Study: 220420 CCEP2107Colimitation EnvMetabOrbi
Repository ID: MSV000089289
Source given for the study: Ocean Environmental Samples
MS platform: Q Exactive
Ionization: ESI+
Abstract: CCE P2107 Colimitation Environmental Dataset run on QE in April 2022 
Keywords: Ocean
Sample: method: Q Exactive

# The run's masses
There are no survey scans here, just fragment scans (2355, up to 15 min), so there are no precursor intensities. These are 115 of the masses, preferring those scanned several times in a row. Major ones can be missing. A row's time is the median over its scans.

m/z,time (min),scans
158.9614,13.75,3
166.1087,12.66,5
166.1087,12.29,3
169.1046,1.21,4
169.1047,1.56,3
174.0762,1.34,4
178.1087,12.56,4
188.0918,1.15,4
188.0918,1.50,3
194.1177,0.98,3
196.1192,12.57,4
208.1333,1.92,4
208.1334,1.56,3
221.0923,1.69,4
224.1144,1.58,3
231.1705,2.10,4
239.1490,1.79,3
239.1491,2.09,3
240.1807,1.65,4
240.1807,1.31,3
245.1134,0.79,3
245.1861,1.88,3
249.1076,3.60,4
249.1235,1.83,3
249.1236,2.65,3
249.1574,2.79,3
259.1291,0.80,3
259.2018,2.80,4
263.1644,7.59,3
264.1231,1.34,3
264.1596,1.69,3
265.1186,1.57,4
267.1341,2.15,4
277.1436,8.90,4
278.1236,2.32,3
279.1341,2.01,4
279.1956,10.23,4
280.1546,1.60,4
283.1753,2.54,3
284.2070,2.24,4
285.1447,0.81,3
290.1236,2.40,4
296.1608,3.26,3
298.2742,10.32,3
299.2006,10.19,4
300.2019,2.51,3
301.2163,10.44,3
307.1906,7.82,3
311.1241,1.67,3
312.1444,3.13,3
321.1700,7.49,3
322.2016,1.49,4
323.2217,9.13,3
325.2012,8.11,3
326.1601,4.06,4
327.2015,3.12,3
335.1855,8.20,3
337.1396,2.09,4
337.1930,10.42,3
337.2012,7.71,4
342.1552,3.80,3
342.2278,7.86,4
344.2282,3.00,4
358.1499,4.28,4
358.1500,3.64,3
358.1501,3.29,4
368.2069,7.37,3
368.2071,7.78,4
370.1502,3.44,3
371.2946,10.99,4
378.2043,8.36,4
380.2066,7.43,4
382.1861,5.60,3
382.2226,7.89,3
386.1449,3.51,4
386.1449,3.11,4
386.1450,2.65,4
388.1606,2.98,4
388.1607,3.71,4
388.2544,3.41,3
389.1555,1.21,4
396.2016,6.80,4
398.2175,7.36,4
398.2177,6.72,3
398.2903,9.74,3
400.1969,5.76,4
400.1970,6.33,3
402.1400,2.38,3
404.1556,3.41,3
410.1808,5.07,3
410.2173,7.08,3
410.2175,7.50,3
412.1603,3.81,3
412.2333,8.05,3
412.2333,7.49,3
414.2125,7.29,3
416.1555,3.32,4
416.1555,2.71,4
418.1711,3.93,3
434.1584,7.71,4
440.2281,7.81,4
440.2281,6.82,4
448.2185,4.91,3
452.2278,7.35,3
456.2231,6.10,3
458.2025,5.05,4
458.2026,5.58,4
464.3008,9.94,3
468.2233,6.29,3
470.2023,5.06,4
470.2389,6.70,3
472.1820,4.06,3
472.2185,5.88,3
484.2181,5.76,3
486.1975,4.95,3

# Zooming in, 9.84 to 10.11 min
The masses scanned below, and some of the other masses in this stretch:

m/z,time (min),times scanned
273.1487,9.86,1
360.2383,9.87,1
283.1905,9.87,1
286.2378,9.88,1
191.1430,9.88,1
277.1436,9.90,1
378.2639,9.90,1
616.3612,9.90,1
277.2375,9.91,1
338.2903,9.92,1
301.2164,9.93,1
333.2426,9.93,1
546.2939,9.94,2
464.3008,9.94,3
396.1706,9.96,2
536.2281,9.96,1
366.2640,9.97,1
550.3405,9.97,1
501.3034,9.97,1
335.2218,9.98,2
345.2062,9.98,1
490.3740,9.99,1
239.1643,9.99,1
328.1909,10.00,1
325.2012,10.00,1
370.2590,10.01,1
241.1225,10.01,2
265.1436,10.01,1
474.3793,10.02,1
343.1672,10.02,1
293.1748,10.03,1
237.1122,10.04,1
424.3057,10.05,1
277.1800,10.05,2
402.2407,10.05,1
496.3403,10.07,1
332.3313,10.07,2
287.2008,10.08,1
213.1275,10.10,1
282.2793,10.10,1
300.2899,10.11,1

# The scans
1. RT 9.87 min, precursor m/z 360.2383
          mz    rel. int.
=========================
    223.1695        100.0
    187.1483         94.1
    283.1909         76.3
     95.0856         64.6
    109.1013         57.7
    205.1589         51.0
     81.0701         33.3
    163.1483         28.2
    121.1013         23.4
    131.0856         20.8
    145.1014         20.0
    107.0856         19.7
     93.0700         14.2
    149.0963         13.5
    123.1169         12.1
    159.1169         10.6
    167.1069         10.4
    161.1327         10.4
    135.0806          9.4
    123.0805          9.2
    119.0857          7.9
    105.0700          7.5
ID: Ion C18H34NO6+, likely [M+NH4]+ of C18H30O6; structure open.
Peak formulas, by exact mass: 81.0701 C6H9+; 93.0700 C7H9+; 95.0856 C7H11+; 105.0700 C8H9+; 107.0856 C8H11+; 109.1013 C8H13+; 119.0857 C9H11+; 121.1013 C9H13+; 123.0805 C8H11O+; 123.1169 C9H15+; 131.0856 C10H11+; 135.0806 C9H11O+; 145.1014 C11H13+; 149.0963 C10H13O+; 159.1169 C12H15+; 161.1327 C12H17+; 163.1483 C12H19+; 167.1069 C10H15O2+; 187.1483 C14H19+; 223.1695 C14H23O2+; 283.1909 C16H27O4+

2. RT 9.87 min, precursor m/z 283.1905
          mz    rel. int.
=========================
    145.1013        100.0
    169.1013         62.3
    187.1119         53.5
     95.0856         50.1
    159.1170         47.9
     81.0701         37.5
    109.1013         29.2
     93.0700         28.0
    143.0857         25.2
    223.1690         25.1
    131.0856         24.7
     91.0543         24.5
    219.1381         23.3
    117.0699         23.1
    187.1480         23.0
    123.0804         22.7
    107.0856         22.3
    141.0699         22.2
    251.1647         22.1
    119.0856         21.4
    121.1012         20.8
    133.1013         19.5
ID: Composition C16H27O4+; not identified further.
Peak formulas, by exact mass: 81.0701 C6H9+; 91.0543 C7H7+; 93.0700 C7H9+; 95.0856 C7H11+; 107.0856 C8H11+; 109.1013 C8H13+; 117.0699 C9H9+; 119.0856 C9H11+; 121.1012 C9H13+; 123.0804 C8H11O+; 131.0856 C10H11+; 133.1013 C10H13+; 141.0699 C11H9+; 143.0857 C11H11+; 145.1013 C11H13+; 169.1013 C13H13+; 187.1119 C13H15O+; 187.1480 C14H19+; 219.1381 C14H19O2+; 223.1690 C14H23O2+; 251.1647 C15H23O3+

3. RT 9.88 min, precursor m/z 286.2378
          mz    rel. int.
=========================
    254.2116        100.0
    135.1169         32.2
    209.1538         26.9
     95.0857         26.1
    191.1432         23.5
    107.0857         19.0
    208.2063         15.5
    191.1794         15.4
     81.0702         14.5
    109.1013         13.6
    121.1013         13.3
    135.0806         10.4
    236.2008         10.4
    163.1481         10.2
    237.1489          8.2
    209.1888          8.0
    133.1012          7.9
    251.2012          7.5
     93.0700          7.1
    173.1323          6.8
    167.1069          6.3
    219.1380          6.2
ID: Composition C16H32NO3+; not identified further.
Peak formulas, by exact mass: 81.0702 C6H9+; 93.0700 C7H9+; 95.0857 C7H11+; 107.0857 C8H11+; 109.1013 C8H13+; 121.1013 C9H13+; 133.1012 C10H13+; 135.0806 C9H11O+; 135.1169 C10H15+; 173.1323 C13H17+; 191.1432 C13H19O+; 191.1794 C14H23+; 208.2063 C14H26N+; 209.1538 C13H21O2+; 236.2008 C15H26NO+; 251.2012 C16H27O2+; 254.2116 C15H28NO2+

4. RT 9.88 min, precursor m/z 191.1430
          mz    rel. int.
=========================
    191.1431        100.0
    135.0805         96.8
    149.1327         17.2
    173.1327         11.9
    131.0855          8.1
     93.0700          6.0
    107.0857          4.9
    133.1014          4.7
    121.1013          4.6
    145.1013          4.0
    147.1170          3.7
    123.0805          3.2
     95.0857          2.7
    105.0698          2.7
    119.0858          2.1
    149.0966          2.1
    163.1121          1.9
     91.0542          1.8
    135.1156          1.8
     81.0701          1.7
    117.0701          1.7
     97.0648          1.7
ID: Composition C13H19O+; not identified further.
Peak formulas, by exact mass: 93.0700 C7H9+; 107.0857 C8H11+; 121.1013 C9H13+; 131.0855 C10H11+; 133.1014 C10H13+; 135.0805 C9H11O+; 145.1013 C11H13+; 149.1327 C11H17+; 173.1327 C13H17+; 191.1431 C13H19O+ (precursor)

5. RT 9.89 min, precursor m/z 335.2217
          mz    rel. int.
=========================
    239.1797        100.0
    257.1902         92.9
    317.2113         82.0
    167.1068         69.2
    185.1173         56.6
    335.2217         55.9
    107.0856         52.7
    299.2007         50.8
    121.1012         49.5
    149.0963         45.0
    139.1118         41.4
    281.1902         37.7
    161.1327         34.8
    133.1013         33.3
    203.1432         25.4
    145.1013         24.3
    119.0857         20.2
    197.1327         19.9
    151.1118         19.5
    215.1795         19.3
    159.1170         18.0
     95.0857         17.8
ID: Composition C20H31O4+; not identified further.
Peak formulas, by exact mass: 95.0857 C7H11+; 107.0856 C8H11+; 119.0857 C9H11+; 121.1012 C9H13+; 133.1013 C10H13+; 139.1118 C9H15O+; 145.1013 C11H13+; 149.0963 C10H13O+; 151.1118 C10H15O+; 159.1170 C12H15+; 161.1327 C12H17+; 167.1068 C10H15O2+; 185.1173 C10H17O3+; 203.1432 C14H19O+; 215.1795 C16H23+; 239.1797 C18H23+; 257.1902 C18H25O+; 281.1902 C20H25O+; 299.2007 C20H27O2+; 317.2113 C20H29O3+; 335.2217 C20H31O4+ (precursor)

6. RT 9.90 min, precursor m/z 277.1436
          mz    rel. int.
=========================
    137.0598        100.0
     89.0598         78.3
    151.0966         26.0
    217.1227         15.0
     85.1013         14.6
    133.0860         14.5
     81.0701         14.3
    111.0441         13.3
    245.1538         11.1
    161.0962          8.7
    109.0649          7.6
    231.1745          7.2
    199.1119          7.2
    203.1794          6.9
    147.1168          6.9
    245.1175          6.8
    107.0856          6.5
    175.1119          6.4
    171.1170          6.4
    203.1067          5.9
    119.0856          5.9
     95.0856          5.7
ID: Ion C16H21O4+, likely [M+H]+ of C16H20O4; structure open.
Peak formulas, by exact mass: 81.0701 C6H9+; 85.1013 C6H13+; 95.0856 C7H11+; 107.0856 C8H11+; 109.0649 C7H9O+; 111.0441 C6H7O2+; 119.0856 C9H11+; 137.0598 C8H9O2+; 147.1168 C11H15+; 151.0966 C6H15O4+; 161.0962 C11H13O+; 171.1170 C13H15+; 175.1119 C12H15O+; 199.1119 C14H15O+; 203.1067 C13H15O2+; 217.1227 C14H17O2+; 245.1175 C15H17O3+

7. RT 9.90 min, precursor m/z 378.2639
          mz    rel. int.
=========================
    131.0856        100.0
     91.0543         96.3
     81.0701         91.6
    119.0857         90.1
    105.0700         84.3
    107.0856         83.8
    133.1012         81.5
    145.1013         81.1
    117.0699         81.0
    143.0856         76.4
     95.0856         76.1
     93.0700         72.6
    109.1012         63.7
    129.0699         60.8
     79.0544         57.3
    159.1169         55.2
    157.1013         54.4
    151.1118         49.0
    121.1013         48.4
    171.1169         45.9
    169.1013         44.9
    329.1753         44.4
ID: Composition C22H36NO4+; not identified further.
Peak formulas, by exact mass: 79.0544 C6H7+; 81.0701 C6H9+; 91.0543 C7H7+; 93.0700 C7H9+; 95.0856 C7H11+; 105.0700 C8H9+; 107.0856 C8H11+; 109.1012 C8H13+; 117.0699 C9H9+; 119.0857 C9H11+; 121.1013 C9H13+; 129.0699 C10H9+; 131.0856 C10H11+; 133.1012 C10H13+; 143.0856 C11H11+; 145.1013 C11H13+; 151.1118 C10H15O+; 157.1013 C12H13+; 159.1169 C12H15+; 169.1013 C13H13+; 171.1169 C13H15+

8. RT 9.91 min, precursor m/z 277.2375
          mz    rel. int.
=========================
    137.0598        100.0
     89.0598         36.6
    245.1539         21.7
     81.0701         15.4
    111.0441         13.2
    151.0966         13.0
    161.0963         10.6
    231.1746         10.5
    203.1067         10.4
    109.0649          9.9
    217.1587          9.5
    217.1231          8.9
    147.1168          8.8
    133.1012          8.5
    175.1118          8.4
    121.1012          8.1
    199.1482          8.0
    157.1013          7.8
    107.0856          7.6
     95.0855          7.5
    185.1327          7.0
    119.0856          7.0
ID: Ion C15H33O4+, likely [M+H]+ of C15H32O4; structure open.

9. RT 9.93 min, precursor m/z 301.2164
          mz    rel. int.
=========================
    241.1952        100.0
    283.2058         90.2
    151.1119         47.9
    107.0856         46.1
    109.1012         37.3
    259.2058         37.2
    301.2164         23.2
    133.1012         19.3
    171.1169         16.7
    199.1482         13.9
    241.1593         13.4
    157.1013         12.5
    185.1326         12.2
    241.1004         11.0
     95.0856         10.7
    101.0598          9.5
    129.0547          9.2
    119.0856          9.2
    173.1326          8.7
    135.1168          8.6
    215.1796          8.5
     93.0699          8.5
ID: Composition C20H29O2+; not identified further.
Peak formulas, by exact mass: 93.0699 C7H9+; 95.0856 C7H11+; 101.0598 C5H9O2+; 107.0856 C8H11+; 109.1012 C8H13+; 119.0856 C9H11+; 133.1012 C10H13+; 135.1168 C10H15+; 151.1119 C10H15O+; 157.1013 C12H13+; 171.1169 C13H15+; 173.1326 C13H17+; 185.1326 C14H17+; 199.1482 C15H19+; 215.1796 C16H23+; 241.1593 C17H21O+; 241.1952 C18H25+; 259.2058 C18H27O+; 283.2058 C20H27O+; 301.2164 C20H29O2+ (precursor)

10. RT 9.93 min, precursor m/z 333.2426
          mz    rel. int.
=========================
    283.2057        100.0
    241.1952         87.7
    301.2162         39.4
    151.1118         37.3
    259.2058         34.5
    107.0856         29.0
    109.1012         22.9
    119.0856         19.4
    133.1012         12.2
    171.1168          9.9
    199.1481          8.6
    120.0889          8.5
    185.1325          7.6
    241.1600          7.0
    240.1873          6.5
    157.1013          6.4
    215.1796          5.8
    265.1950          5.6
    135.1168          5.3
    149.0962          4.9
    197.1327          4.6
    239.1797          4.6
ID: Composition C21H33O3+; not identified further.
Peak formulas, by exact mass: 107.0856 C8H11+; 109.1012 C8H13+; 119.0856 C9H11+; 133.1012 C10H13+; 135.1168 C10H15+; 149.0962 C10H13O+; 151.1118 C10H15O+; 157.1013 C12H13+; 171.1168 C13H15+; 185.1325 C14H17+; 199.1481 C15H19+; 215.1796 C16H23+; 239.1797 C18H23+; 241.1952 C18H25+; 259.2058 C18H27O+; 265.1950 C20H25+; 283.2057 C20H27O+; 301.2162 C20H29O2+

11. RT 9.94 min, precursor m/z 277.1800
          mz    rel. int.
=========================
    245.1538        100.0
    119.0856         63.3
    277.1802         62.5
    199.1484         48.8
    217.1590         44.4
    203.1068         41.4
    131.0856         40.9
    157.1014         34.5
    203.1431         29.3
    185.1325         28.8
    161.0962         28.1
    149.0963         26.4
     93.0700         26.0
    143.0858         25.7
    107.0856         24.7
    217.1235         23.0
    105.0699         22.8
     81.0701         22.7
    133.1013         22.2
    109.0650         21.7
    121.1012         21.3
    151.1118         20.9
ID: Composition C17H25O3+; not identified further.
Peak formulas, by exact mass: 81.0701 C6H9+; 93.0700 C7H9+; 105.0699 C8H9+; 107.0856 C8H11+; 109.0650 C7H9O+; 119.0856 C9H11+; 121.1012 C9H13+; 131.0856 C10H11+; 133.1013 C10H13+; 143.0858 C11H11+; 149.0963 C10H13O+; 151.1118 C10H15O+; 157.1014 C12H13+; 161.0962 C11H13O+; 185.1325 C14H17+; 199.1484 C15H19+; 203.1068 C13H15O2+; 203.1431 C14H19O+; 217.1590 C15H21O+; 245.1538 C16H21O2+; 277.1802 C17H25O3+ (precursor)

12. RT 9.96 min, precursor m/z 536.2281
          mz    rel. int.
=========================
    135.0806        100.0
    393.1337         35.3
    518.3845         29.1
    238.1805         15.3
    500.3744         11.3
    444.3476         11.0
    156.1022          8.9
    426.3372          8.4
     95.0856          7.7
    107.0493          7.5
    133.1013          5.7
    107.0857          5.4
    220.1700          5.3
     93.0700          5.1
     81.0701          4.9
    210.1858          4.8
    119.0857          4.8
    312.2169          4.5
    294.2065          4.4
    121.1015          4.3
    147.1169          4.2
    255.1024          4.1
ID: Ion C30H34NO8+, likely [M+NH4]+ of C30H30O8; structure open. Likely class: Benzene and substituted derivatives. A better scan would help confirm this.
Peak formulas, by exact mass: 81.0701 C6H9+; 93.0700 C7H9+; 95.0856 C7H11+; 107.0493 C7H7O+; 107.0857 C8H11+; 119.0857 C9H11+; 121.1015 C9H13+; 133.1013 C10H13+; 135.0806 C9H11O+; 147.1169 C11H15+; 156.1022 C8H14NO2+; 210.1858 C13H24NO+; 220.1700 C14H22NO+; 238.1805 C14H24NO2+; 255.1024 C16H15O3+; 393.1337 C23H21O6+

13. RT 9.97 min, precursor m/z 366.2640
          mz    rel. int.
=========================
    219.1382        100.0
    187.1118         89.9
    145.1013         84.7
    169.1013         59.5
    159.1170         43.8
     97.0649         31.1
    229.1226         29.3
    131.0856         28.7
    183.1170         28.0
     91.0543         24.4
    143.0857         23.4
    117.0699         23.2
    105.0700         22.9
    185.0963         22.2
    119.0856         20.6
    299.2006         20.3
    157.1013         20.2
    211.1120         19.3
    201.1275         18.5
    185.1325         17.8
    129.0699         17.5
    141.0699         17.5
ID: Ion C21H36NO4+, likely [M+NH4]+ of C21H32O4; structure open.
Peak formulas, by exact mass: 91.0543 C7H7+; 97.0649 C6H9O+; 105.0700 C8H9+; 117.0699 C9H9+; 119.0856 C9H11+; 129.0699 C10H9+; 131.0856 C10H11+; 141.0699 C11H9+; 143.0857 C11H11+; 145.1013 C11H13+; 157.1013 C12H13+; 159.1170 C12H15+; 169.1013 C13H13+; 183.1170 C14H15+; 185.0963 C13H13O+; 185.1325 C14H17+; 187.1118 C13H15O+; 201.1275 C14H17O+; 219.1382 C14H19O2+; 299.2006 C20H27O2+

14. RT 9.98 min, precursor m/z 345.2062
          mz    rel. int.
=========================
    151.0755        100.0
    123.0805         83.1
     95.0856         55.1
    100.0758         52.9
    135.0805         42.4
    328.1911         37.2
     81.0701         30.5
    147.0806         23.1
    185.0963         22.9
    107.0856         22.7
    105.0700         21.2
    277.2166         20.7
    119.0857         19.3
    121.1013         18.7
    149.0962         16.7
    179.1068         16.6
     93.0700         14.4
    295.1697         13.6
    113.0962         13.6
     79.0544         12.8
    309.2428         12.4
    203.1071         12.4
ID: Composition C21H29O4+; not identified further.
Peak formulas, by exact mass: 79.0544 C6H7+; 81.0701 C6H9+; 93.0700 C7H9+; 95.0856 C7H11+; 105.0700 C8H9+; 107.0856 C8H11+; 113.0962 C7H13O+; 119.0857 C9H11+; 121.1013 C9H13+; 123.0805 C8H11O+; 135.0805 C9H11O+; 147.0806 C10H11O+; 149.0962 C10H13O+; 151.0755 C9H11O2+; 179.1068 C11H15O2+; 185.0963 C13H13O+; 203.1071 C13H15O2+; 295.1697 C20H23O2+

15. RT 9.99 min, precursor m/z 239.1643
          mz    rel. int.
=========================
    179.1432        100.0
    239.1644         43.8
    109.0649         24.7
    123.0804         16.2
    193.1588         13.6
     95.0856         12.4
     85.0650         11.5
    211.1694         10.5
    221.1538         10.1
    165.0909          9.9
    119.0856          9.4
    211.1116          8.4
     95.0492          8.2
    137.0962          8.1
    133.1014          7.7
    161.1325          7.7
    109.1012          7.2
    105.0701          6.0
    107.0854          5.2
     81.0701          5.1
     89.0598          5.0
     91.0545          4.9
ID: Composition C14H23O3+; not identified further.
Peak formulas, by exact mass: 81.0701 C6H9+; 85.0650 C5H9O+; 91.0545 C7H7+; 95.0492 C6H7O+; 95.0856 C7H11+; 105.0701 C8H9+; 107.0854 C8H11+; 109.0649 C7H9O+; 109.1012 C8H13+; 119.0856 C9H11+; 123.0804 C8H11O+; 133.1014 C10H13+; 137.0962 C9H13O+; 161.1325 C12H17+; 165.0909 C10H13O2+; 179.1432 C12H19O+; 193.1588 C13H21O+; 211.1694 C13H23O2+; 221.1538 C14H21O2+; 239.1644 C14H23O3+ (precursor)

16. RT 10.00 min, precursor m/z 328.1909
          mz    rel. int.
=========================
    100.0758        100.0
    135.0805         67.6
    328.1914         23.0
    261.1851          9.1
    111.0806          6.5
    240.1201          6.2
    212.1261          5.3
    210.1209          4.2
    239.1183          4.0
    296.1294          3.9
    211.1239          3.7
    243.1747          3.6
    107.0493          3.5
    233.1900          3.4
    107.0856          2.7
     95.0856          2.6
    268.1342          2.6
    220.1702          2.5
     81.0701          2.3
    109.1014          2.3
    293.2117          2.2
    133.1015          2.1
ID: Composition C20H26NO3+; not identified further.
Peak formulas, by exact mass: 100.0758 C5H10NO+; 111.0806 C7H11O+; 135.0805 C9H11O+; 261.1851 C17H25O2+; 328.1914 C20H26NO3+ (precursor)

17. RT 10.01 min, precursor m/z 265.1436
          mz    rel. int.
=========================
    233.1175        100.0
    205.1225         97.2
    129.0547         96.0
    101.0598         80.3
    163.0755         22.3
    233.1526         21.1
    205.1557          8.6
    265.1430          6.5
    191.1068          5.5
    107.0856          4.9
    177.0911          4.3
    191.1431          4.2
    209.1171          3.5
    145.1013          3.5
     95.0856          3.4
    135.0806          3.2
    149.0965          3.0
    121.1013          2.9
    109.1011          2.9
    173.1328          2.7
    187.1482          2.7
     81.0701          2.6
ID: Ion C15H21O4+, likely [M+H]+ of C15H20O4; structure open.
Peak formulas, by exact mass: 101.0598 C5H9O2+; 107.0856 C8H11+; 129.0547 C6H9O3+; 163.0755 C10H11O2+; 177.0911 C11H13O2+; 191.1068 C12H15O2+; 191.1431 C13H19O+; 205.1225 C13H17O2+; 233.1175 C14H17O3+; 265.1430 C15H21O4+ (precursor)

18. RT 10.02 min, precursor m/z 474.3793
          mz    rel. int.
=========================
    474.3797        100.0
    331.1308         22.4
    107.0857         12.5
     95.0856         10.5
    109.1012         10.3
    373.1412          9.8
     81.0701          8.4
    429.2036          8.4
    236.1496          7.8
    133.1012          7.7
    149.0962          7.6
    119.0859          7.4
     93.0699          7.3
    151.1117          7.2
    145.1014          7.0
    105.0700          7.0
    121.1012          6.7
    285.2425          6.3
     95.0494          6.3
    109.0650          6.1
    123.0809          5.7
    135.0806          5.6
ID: Best ion formula, uncertain: C26H52NO6+. A better scan would help confirm this.
Peak formulas, by exact mass: 81.0701 C6H9+; 93.0699 C7H9+; 95.0494 C6H7O+; 95.0856 C7H11+; 105.0700 C8H9+; 107.0857 C8H11+; 109.0650 C7H9O+; 109.1012 C8H13+; 119.0859 C9H11+; 121.1012 C9H13+; 123.0809 C8H11O+; 133.1012 C10H13+; 135.0806 C9H11O+; 145.1014 C11H13+; 149.0962 C10H13O+; 151.1117 C10H15O+; 236.1496 C10H22NO5+; 285.2425 C17H33O3+; 474.3797 C26H52NO6+ (precursor)

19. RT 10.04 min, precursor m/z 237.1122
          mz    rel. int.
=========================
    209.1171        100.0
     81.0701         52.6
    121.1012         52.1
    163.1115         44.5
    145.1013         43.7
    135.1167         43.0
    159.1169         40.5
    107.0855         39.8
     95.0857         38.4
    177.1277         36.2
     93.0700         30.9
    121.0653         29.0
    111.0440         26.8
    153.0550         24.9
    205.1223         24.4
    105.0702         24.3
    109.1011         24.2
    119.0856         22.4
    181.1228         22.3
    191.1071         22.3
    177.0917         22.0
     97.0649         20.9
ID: Composition C13H17O4+; not identified further. A better scan would help confirm this.
Peak formulas, by exact mass: 81.0701 C6H9+; 93.0700 C7H9+; 95.0857 C7H11+; 97.0649 C6H9O+; 105.0702 C8H9+; 107.0855 C8H11+; 109.1011 C8H13+; 111.0440 C6H7O2+; 119.0856 C9H11+; 121.0653 C8H9O+; 121.1012 C9H13+; 135.1167 C10H15+; 145.1013 C11H13+; 153.0550 C8H9O3+; 159.1169 C12H15+; 163.1115 C11H15O+; 177.0917 C11H13O2+; 181.1228 C11H17O2+; 191.1071 C12H15O2+; 209.1171 C12H17O3+

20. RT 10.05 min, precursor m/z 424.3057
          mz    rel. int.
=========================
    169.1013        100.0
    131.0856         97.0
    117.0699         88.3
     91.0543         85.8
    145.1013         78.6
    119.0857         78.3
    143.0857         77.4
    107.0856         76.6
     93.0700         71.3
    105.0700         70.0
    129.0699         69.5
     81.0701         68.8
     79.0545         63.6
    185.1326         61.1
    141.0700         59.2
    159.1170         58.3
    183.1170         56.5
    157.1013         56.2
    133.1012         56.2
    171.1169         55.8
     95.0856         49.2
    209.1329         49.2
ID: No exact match. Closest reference: Limaprost, CCCCC(C)CC(O)C=CC1C(O)CC(=O)C1CCCCC=CC(=O)O ([M+NH4]+ 398.2901), shifted by +26.0157 (+C2H2). Ion C24H42NO5+, neutral C24H38O5. The link is tentative.
Peak formulas, by exact mass: 79.0545 C6H7+; 81.0701 C6H9+; 91.0543 C7H7+; 93.0700 C7H9+; 95.0856 C7H11+; 105.0700 C8H9+; 107.0856 C8H11+; 117.0699 C9H9+; 119.0857 C9H11+; 129.0699 C10H9+; 131.0856 C10H11+; 133.1012 C10H13+; 141.0700 C11H9+; 143.0857 C11H11+; 145.1013 C11H13+; 157.1013 C12H13+; 159.1170 C12H15+; 169.1013 C13H13+; 171.1169 C13H15+; 183.1170 C14H15+; 185.1326 C14H17+; 209.1329 C16H17+

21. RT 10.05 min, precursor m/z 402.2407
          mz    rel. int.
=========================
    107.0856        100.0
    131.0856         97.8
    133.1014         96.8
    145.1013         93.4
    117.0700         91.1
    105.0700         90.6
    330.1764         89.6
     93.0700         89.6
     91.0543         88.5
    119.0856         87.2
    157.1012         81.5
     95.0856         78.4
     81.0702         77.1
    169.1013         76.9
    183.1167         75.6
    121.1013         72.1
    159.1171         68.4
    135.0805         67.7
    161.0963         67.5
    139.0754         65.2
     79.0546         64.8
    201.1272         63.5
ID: Best ion formula, uncertain: C21H37ClNO4+. This ion alone may not settle the call.
Peak formulas, by exact mass: 79.0546 C6H7+; 81.0702 C6H9+; 91.0543 C7H7+; 93.0700 C7H9+; 95.0856 C7H11+; 105.0700 C8H9+; 107.0856 C8H11+; 117.0700 C9H9+; 119.0856 C9H11+; 121.1013 C9H13+; 131.0856 C10H11+; 133.1014 C10H13+; 135.0805 C9H11O+; 139.0754 C8H11O2+; 145.1013 C11H13+; 157.1012 C12H13+; 159.1171 C12H15+; 161.0963 C11H13O+; 169.1013 C13H13+; 183.1167 C14H15+; 201.1272 C14H17O+

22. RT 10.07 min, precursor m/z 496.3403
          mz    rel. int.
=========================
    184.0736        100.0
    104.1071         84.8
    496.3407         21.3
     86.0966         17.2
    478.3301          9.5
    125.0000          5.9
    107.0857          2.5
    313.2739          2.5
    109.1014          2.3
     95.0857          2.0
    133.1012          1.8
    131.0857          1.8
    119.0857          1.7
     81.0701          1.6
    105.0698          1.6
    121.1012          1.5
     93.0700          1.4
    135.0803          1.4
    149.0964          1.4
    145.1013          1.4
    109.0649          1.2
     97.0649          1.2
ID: lysophosphatidylcholine; LPC 16:0; C24H50NO7P; [M+H]+.
Peak formulas, by exact mass: 86.0966 C5H12N+; 104.1071 C5H14NO+; 125.0000 C2H6O4P+; 184.0736 C5H15NO4P+; 478.3301 C24H49NO6P+; 496.3407 C24H51NO7P+ (precursor)

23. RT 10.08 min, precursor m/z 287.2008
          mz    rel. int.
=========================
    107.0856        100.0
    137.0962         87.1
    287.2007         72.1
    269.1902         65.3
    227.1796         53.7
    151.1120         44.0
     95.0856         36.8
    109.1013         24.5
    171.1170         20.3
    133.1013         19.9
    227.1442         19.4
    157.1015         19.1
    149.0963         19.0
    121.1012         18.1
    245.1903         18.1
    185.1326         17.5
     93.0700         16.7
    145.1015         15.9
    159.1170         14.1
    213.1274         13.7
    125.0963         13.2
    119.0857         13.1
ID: Composition C19H27O2+; not identified further.
Peak formulas, by exact mass: 93.0700 C7H9+; 95.0856 C7H11+; 107.0856 C8H11+; 109.1013 C8H13+; 119.0857 C9H11+; 121.1012 C9H13+; 125.0963 C8H13O+; 133.1013 C10H13+; 137.0962 C9H13O+; 145.1015 C11H13+; 149.0963 C10H13O+; 151.1120 C10H15O+; 157.1015 C12H13+; 159.1170 C12H15+; 171.1170 C13H15+; 185.1326 C14H17+; 213.1274 C15H17O+; 227.1442 C16H19O+; 227.1796 C17H23+; 245.1903 C17H25O+; 269.1902 C19H25O+; 287.2007 C19H27O2+ (precursor)

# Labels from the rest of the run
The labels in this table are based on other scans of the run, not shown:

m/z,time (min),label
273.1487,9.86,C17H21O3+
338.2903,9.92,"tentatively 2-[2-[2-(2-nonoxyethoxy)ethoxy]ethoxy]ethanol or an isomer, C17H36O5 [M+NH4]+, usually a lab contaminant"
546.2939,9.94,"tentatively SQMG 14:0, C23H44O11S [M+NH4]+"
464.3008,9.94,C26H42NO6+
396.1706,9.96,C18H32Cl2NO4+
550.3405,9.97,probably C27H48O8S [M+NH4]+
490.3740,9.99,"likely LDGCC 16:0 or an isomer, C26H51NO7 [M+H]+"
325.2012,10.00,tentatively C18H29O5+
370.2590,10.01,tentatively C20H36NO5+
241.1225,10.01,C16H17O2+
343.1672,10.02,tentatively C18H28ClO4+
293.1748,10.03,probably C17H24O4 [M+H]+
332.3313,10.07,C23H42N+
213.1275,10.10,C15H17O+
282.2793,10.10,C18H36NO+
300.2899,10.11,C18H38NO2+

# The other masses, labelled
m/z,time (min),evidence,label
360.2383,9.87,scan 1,probably C18H30O6 [M+NH4]+
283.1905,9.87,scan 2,C16H27O4+
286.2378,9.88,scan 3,C16H32NO3+
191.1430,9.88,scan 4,C13H19O+
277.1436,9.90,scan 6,probably C16H20O4 [M+H]+
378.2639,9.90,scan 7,C22H36NO4+
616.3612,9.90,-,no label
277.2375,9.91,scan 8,probably C15H32O4 [M+H]+
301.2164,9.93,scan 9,C20H29O2+
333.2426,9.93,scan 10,C21H33O3+
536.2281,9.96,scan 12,probably C30H30O8 [M+NH4]+
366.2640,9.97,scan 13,probably C21H32O4 [M+NH4]+
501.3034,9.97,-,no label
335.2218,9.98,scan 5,C20H31O4+
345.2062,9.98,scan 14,C21H29O4+
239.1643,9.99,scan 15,C14H23O3+
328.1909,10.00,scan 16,C20H26NO3+
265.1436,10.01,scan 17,probably C15H20O4 [M+H]+
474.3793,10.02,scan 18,tentatively C26H52NO6+
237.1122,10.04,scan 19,probably C13H17O4+
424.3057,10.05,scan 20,probably C24H38O5 [M+NH4]+
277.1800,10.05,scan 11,C17H25O3+
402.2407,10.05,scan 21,tentatively C21H37ClNO4+
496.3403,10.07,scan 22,"LPC 16:0, C24H50NO7P [M+H]+"
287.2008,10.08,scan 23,C19H27O2+